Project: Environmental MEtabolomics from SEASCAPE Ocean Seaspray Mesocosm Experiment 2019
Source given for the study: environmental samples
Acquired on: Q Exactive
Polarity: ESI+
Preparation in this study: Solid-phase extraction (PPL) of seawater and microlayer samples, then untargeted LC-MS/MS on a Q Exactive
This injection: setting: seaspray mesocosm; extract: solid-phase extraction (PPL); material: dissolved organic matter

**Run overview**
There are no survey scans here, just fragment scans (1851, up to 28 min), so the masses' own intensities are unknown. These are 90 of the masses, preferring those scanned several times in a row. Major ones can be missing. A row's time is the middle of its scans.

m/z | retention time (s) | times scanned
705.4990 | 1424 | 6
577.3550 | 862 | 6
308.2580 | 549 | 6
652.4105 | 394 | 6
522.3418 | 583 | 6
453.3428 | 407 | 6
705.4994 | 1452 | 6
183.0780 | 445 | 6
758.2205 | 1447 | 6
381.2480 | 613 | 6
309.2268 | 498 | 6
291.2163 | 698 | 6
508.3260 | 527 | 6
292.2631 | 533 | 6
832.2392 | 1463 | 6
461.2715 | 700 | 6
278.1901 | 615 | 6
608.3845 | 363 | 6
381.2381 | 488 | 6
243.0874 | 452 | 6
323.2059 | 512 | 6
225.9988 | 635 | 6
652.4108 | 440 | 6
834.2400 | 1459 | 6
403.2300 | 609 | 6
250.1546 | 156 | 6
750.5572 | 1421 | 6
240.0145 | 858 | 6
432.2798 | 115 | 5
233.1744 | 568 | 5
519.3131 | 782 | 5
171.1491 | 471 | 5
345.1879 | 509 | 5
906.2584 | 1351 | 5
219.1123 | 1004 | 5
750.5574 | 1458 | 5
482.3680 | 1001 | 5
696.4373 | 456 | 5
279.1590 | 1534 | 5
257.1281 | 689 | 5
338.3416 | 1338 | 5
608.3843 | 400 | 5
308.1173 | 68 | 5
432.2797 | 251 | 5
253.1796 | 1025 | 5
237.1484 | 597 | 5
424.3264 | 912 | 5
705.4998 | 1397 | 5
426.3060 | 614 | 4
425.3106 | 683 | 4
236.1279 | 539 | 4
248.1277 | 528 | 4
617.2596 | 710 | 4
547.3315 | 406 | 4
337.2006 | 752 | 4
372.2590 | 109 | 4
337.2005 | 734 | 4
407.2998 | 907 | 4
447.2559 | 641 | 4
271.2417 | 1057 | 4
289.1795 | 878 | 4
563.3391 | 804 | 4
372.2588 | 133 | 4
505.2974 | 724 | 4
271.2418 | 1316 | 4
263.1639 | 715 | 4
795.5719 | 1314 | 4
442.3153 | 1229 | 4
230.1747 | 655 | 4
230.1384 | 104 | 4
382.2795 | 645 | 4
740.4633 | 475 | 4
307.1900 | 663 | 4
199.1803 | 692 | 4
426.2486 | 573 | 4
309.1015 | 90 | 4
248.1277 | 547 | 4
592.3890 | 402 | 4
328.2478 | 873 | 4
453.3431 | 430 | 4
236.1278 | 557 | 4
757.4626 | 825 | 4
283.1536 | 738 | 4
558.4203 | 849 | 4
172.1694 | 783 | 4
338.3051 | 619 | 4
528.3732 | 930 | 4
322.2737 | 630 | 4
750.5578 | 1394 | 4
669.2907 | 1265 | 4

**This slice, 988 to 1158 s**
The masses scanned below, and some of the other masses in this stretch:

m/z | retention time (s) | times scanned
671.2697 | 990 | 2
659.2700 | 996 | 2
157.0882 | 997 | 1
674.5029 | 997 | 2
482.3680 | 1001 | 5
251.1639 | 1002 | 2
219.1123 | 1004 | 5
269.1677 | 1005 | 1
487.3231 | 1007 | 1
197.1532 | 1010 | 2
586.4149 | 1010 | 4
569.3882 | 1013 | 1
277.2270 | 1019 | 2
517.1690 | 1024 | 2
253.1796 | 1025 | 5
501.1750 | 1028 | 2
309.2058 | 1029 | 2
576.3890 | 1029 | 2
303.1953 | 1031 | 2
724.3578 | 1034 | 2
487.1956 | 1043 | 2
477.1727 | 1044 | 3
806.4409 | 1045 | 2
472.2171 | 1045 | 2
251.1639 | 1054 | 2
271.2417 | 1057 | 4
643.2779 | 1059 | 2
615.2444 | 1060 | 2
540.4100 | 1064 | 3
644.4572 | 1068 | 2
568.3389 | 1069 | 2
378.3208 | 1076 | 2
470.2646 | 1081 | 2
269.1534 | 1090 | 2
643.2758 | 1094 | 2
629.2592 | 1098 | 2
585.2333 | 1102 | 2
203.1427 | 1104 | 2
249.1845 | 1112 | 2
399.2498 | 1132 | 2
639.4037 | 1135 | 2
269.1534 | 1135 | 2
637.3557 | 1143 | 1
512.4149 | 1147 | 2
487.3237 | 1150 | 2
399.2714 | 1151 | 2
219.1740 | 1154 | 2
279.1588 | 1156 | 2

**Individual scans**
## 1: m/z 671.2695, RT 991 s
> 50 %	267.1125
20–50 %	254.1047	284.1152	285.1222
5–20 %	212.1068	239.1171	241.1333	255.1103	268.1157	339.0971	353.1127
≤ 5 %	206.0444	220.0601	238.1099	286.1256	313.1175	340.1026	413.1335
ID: Ion formula probably C36H39N4O9+. Confidence 0.58.
Peak assignments:
353.1127: C19H17N2O5+
339.0971: C18H15N2O5+
285.1222: C16H17N2O3+
284.1152: C16H16N2O3+•
267.1125: C16H15N2O2+
254.1047: C15H14N2O2+•
241.1333: C15H17N2O+
239.1171: C15H15N2O+
212.1068: C14H14NO+

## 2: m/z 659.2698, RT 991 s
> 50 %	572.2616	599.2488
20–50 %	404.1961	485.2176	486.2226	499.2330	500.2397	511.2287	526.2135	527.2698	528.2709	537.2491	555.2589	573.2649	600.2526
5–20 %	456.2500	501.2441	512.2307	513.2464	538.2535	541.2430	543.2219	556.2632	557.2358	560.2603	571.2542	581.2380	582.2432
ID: C35H39N4O9+; most likely C35H38N4O9 as [M+H]+. No structure assigned. Confidence 0.76.
Peak assignments:
599.2488: C33H35N4O7+ loss of C2H4O2
582.2432: C30H36N3O9+ loss of C5H3N
581.2380: C33H33N4O6+ loss of C2H6O3
571.2542: C32H35N4O6+ loss of C3H4O3
543.2219: C30H31N4O6+
538.2535: C29H36N3O7+
528.2709: C31H36N4O4+•
526.2135: C34H28N3O3+
511.2287: C27H33N3O7+•
486.2226: C25H32N3O7+
404.1961: C24H26N3O3+

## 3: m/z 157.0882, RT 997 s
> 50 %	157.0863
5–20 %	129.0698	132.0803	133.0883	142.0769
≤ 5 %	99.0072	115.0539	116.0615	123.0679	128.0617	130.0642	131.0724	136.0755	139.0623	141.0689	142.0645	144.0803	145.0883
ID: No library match. No confident formula. By mass alone: 144.0803 C10H10N+, 142.0645 C10H8N+, 129.0698 C10H9+, 115.0539 C9H7+.

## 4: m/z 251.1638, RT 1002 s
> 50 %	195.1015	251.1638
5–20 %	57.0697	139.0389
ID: Tentatively 3,5-Di-Tert-Butyl-4-Hydroxybenzoic Acid, CC(C)(C)c1cc(C(=O)O)cc(C(C)(C)C)c1O (C15H22O3, [M+H]+). Confidence 0.57. Class: Benzene and substituted derivatives.
Peak assignments:
251.1638: C15H23O3+ (precursor)
195.1015: C11H15O3+ loss of C4H8
139.0389: C7H7O3+
57.0697: C4H9+
Ranked candidates for C15H22O3 [M+H]+:
3,5-Di-Tert-Butyl-4-Hydroxybenzoic Acid, CC(C)(C)c1cc(C(=O)O)cc(C(C)(C)C)c1O, p=0.57
something else, p=0.43

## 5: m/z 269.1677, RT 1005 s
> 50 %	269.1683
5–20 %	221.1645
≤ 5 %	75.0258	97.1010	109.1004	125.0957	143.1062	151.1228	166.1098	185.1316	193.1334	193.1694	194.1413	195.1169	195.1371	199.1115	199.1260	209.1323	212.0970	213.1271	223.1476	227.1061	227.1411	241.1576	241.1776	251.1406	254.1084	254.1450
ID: Ion formula probably C14H25N2OS+. Confidence 0.51.
Peak assignments:
269.1683: C14H25N2OS+ (precursor)
221.1645: C13H21N2O+ loss of CH4S
199.1260: C10H19N2S+ loss of C4H6O
193.1694: C12H21N2+ loss of C2H4OS
193.1334: C11H17N2O+ loss of C3H8S
151.1228: C9H15N2+
97.1010: C7H13+

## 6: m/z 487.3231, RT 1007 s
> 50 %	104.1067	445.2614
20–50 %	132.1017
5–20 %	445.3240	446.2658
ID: Ion formula C24H48NaO8+; adduct and structure open. A better scan would help confirm this.

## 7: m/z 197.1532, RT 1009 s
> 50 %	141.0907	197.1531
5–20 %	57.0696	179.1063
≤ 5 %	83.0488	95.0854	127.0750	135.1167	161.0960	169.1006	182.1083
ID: C12H21O2+; most likely C12H20O2 as [M+H]+. No structure assigned. Confidence 0.89.
Peak assignments:
197.1531: C12H21O2+ (precursor)
141.0907: C8H13O2+ loss of C4H8
57.0696: C4H9+

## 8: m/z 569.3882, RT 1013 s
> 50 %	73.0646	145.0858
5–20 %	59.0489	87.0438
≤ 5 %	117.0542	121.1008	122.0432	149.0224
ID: Ion formula probably C28H57O11+. Confidence 0.57.
Peak assignments:
145.0858: C7H13O3+
117.0542: C5H9O3+
87.0438: C4H7O2+
73.0646: C4H9O+
59.0489: C3H7O+

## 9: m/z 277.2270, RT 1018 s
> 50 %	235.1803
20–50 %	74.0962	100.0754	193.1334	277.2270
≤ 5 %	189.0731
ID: Tentatively 3-[2,6-di(propan-2-yl)phenyl]-1,1-diethylurea, CCN(CC)C(=O)Nc1c(C(C)C)cccc1C(C)C (C17H28N2O, [M+H]+). Confidence 0.66. Class: Benzene and substituted derivatives.
Peak assignments:
277.2270: C17H29N2O+ (precursor)
235.1803: C14H23N2O+ loss of C3H6
193.1334: C11H17N2O+ loss of C6H12
100.0754: C5H10NO+
74.0962: C4H12N+
Ranked candidates for C17H28N2O [M+H]+:
3-[2,6-di(propan-2-yl)phenyl]-1,1-diethylurea, CCN(CC)C(=O)Nc1c(C(C)C)cccc1C(C)C, p=0.66
something else, p=0.34

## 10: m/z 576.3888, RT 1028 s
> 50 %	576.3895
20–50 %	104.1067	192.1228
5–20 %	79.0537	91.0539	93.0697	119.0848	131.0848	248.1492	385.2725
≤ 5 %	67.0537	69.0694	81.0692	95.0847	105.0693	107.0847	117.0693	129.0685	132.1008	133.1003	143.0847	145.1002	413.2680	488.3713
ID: Ion formula probably C33H54NO7+. Confidence 0.82.
Peak assignments:
576.3895: C33H54NO7+ (precursor)
488.3713: C30H50NO4+ loss of C3H4O3
413.2680: C26H37O4+
385.2725: C25H37O3+
248.1492: C11H22NO5+
192.1228: C8H18NO4+
145.1002: C11H13+
143.0847: C11H11+
133.1003: C10H13+
132.1008: C6H14NO2+
131.0848: C10H11+
119.0848: C9H11+
117.0693: C9H9+
107.0847: C8H11+
105.0693: C8H9+
104.1067: C5H14NO+
95.0847: C7H11+
93.0697: C7H9+
91.0539: C7H7+
81.0692: C6H9+
79.0537: C6H7+
69.0694: C5H9+
67.0537: C5H7+

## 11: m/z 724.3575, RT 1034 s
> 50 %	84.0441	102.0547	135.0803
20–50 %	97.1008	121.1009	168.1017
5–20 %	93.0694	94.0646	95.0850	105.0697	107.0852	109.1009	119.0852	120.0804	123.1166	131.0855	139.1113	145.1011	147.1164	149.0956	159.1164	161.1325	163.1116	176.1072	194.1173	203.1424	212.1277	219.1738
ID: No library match. Ranked ion formulas (unconfirmed): C33H60NO12P2+ 0.39. By mass alone: 163.1116 C11H15O+, 161.1325 C12H17+, 159.1164 C12H15+, 149.0956 C10H13O+, 147.1164 C11H15+, 145.1011 C11H13+, 139.1113 C9H15O+, 135.0803 C9H11O+, 131.0855 C10H11+, 123.1166 C9H15+, 121.1009 C9H13+, 120.0804 C8H10N+, 119.0852 C9H11+, 109.1009 C8H13+, 107.0852 C8H11+, 105.0697 C8H9+, 102.0547 C4H8NO2+, 97.1008 C7H13+, 95.0850 C7H11+, 94.0646 C6H8N+, 93.0694 C7H9+, 84.0441 C4H6NO+. Commonly read as 84.0441 (glutamate or glutamine fragment), though other structures fit.

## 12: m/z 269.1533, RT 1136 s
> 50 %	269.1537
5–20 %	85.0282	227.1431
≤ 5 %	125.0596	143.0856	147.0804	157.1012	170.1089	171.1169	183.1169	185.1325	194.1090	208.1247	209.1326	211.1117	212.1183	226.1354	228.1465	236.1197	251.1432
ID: Ion formula C18H21O2+; adduct and structure open. Confidence 0.99.
Peak assignments:
269.1537: C18H21O2+ (precursor)
251.1432: C18H19O+ loss of H2O
227.1431: C16H19O+ loss of C2H2O
226.1354: C16H18O+•
211.1117: C15H15O+ loss of C3H6O
209.1326: C16H17+ loss of C2H4O2
185.1325: C14H17+ loss of C4H4O2
183.1169: C14H15+ loss of C4H6O2
171.1169: C13H15+ loss of C5H6O2
157.1012: C12H13+
147.0804: C10H11O+
143.0856: C11H11+
125.0596: C7H9O2+
85.0282: C4H5O2+

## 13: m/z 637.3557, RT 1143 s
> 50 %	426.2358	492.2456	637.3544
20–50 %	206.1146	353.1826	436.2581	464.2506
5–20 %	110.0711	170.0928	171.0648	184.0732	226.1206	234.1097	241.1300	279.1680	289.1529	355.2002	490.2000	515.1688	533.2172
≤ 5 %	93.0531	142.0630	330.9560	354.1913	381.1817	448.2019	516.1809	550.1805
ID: C33H50N4NaO7+; most likely C33H50N4O7 as [M+Na]+. No structure assigned. Confidence 0.91.
Peak assignments:
637.3544: C33H50N4NaO7+ (precursor)
492.2456: C26H35N3NaO5+
464.2506: C25H35N3NaO4+
436.2581: C26H34N3O3+
426.2358: C22H33N3NaO4+
381.1817: C22H25N2O4+
355.2002: C21H27N2O3+
354.1913: C18H28NO6+
289.1529: C14H22N2NaO3+
279.1680: C13H24N2NaO3+
234.1097: C11H17NNaO3+
226.1206: C13H17NNaO+
206.1146: C10H17NNaO2+
142.0630: C8H9NNa+
110.0711: C5H8N3+

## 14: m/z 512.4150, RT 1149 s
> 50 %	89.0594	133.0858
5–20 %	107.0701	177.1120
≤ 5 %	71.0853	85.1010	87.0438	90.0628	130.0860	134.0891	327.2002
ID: C26H58NO8+; most likely C26H54O8 as [M+NH4]+. No structure assigned. Confidence 0.93. Class: Organooxygen compounds.
Peak assignments:
177.1120: C8H17O4+
133.0858: C6H13O3+
107.0701: C4H11O3+
89.0594: C4H9O2+
Ranked candidates for C26H54O8 [M+NH4]+:
Dodecylheptaglycol, CCCCCCCCCCCCOCCOCCOCCOCCOCCOCCOCCO, p=0.32
CCCCCCCCCCC(C)OCCOCCOCCOCCOCCOCCOCCO (in silico), p=0.04
something else, p=0.64

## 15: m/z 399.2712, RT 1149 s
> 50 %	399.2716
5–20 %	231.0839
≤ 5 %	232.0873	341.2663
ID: C20H40NaO6+; most likely C20H40O6 as [M+Na]+. No structure assigned. Confidence 0.92. Class: Carboxylic acids and derivatives.
Peak assignments:
399.2716: C20H40NaO6+ (precursor)
341.2663: C18H38NaO4+ loss of C2H2O2
231.0839: C8H16NaO6+
Ranked candidates for C20H40O6 [M+Na]+:
2-[2-[2-(2-dodecoxyethoxy)ethoxy]ethoxy]acetic acid, CCCCCCCCCCCCOCCOCCOCCOCC(=O)O, p=0.12
something else, p=0.88

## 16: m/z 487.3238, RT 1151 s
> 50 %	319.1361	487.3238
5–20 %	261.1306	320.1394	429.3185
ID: C24H48NaO8+; most likely C24H48O8 as [M+Na]+. No structure assigned. Confidence 0.99.
Peak assignments:
487.3238: C24H48NaO8+ (precursor)
429.3185: C22H46NaO6+ loss of C2H2O2
319.1361: C12H24NaO8+
261.1306: C10H22NaO6+
Ranked candidates for C24H48O8 [M+Na]+:
3,6,9,12,15,18-Hexaoxatriacontanoic acid, CCCCCCCCCCCCOCCOCCOCCOCCOCCOCC(=O)O, p=0.12
CCCCCCCCCCCCOC(=O)COCCOCCOCCOCCOCCO (in silico), p=0.05
something else, p=0.83

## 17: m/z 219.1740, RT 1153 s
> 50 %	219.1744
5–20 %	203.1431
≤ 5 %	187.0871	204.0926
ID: Ion formula C15H23O+; adduct and structure open. Confidence 0.99.
Peak assignments:
219.1744: C15H23O+ (precursor)
203.1431: C14H19O+ loss of CH4

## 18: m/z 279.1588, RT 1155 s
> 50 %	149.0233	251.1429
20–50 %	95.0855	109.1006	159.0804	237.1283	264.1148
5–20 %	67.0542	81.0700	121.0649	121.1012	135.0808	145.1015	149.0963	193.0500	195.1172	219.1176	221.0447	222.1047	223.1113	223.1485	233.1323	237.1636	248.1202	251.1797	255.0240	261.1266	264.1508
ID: Ion formula C16H23O4+; adduct and structure open. Confidence 0.99.
Peak assignments:
195.1172: C15H15+
193.0500: C10H9O4+ loss of C6H14
159.0804: C11H11O+
149.0963: C10H13O+
149.0233: C8H5O3+
145.1015: C11H13+
135.0808: C9H11O+
121.1012: C9H13+
121.0649: C8H9O+
109.1006: C8H13+
95.0855: C7H11+
81.0700: C6H9+
67.0542: C5H7+

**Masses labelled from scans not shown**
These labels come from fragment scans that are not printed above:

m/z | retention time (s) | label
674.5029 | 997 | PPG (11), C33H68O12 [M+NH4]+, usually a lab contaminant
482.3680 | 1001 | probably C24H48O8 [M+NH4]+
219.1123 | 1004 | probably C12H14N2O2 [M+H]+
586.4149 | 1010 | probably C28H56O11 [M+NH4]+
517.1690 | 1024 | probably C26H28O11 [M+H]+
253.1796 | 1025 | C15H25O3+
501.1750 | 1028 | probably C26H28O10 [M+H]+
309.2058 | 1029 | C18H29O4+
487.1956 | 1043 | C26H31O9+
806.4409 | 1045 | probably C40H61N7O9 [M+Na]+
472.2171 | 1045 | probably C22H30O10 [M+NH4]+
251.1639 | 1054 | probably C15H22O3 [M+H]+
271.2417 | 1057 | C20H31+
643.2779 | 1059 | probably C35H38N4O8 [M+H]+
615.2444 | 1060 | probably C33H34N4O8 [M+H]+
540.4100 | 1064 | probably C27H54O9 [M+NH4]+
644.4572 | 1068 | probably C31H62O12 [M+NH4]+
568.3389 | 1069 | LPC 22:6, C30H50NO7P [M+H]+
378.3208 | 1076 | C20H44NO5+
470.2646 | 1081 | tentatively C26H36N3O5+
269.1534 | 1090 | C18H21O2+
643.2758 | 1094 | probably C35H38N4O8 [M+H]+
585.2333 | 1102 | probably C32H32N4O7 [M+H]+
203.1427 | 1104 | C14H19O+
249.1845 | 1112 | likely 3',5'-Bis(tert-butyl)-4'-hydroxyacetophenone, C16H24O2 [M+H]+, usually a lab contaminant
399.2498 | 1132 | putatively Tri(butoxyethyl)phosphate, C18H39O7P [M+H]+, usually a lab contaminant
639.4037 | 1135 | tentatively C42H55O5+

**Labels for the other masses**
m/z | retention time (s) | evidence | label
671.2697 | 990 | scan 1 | tentatively C36H39N4O9+
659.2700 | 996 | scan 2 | probably C35H38N4O9 [M+H]+
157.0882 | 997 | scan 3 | unassigned
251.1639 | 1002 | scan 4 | tentatively 3,5-Di-Tert-Butyl-4-Hydroxybenzoic Acid, C15H22O3 [M+H]+, usually a lab contaminant
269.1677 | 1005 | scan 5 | tentatively C14H25N2OS+
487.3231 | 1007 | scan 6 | probably C24H48NaO8+
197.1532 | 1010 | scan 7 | probably C12H20O2 [M+H]+
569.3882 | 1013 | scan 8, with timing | probably [M+H]+ of the molecule that gives 586.4149 (C28H56O11)
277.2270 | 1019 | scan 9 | tentatively 3-[2,6-di(propan-2-yl)phenyl]-1,1-diethylurea, C17H28N2O [M+H]+
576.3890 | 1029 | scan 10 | tentatively C33H54NO7+
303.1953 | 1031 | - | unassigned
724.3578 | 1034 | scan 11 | unassigned
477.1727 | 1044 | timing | probably [M+Na]+ of the molecule that gives 472.2171 (C22H30O10)
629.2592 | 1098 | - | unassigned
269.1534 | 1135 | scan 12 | C18H21O2+
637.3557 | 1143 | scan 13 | probably C33H50N4O7 [M+Na]+
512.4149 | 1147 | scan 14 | probably C26H54O8 [M+NH4]+
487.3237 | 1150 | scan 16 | probably C24H48O8 [M+Na]+
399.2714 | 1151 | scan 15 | probably C20H40O6 [M+Na]+
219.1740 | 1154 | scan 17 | C15H23O+
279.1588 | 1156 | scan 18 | C16H23O4+

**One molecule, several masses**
- At 1010 s, 2 masses probably come from one molecule, C28H56O11: 586.4149 [M+NH4]+ and 569.3882 [M+H]+.
- At 1045 s, 2 masses probably come from one molecule, C22H30O10: 472.2171 [M+NH4]+ and 477.1727 [M+Na]+.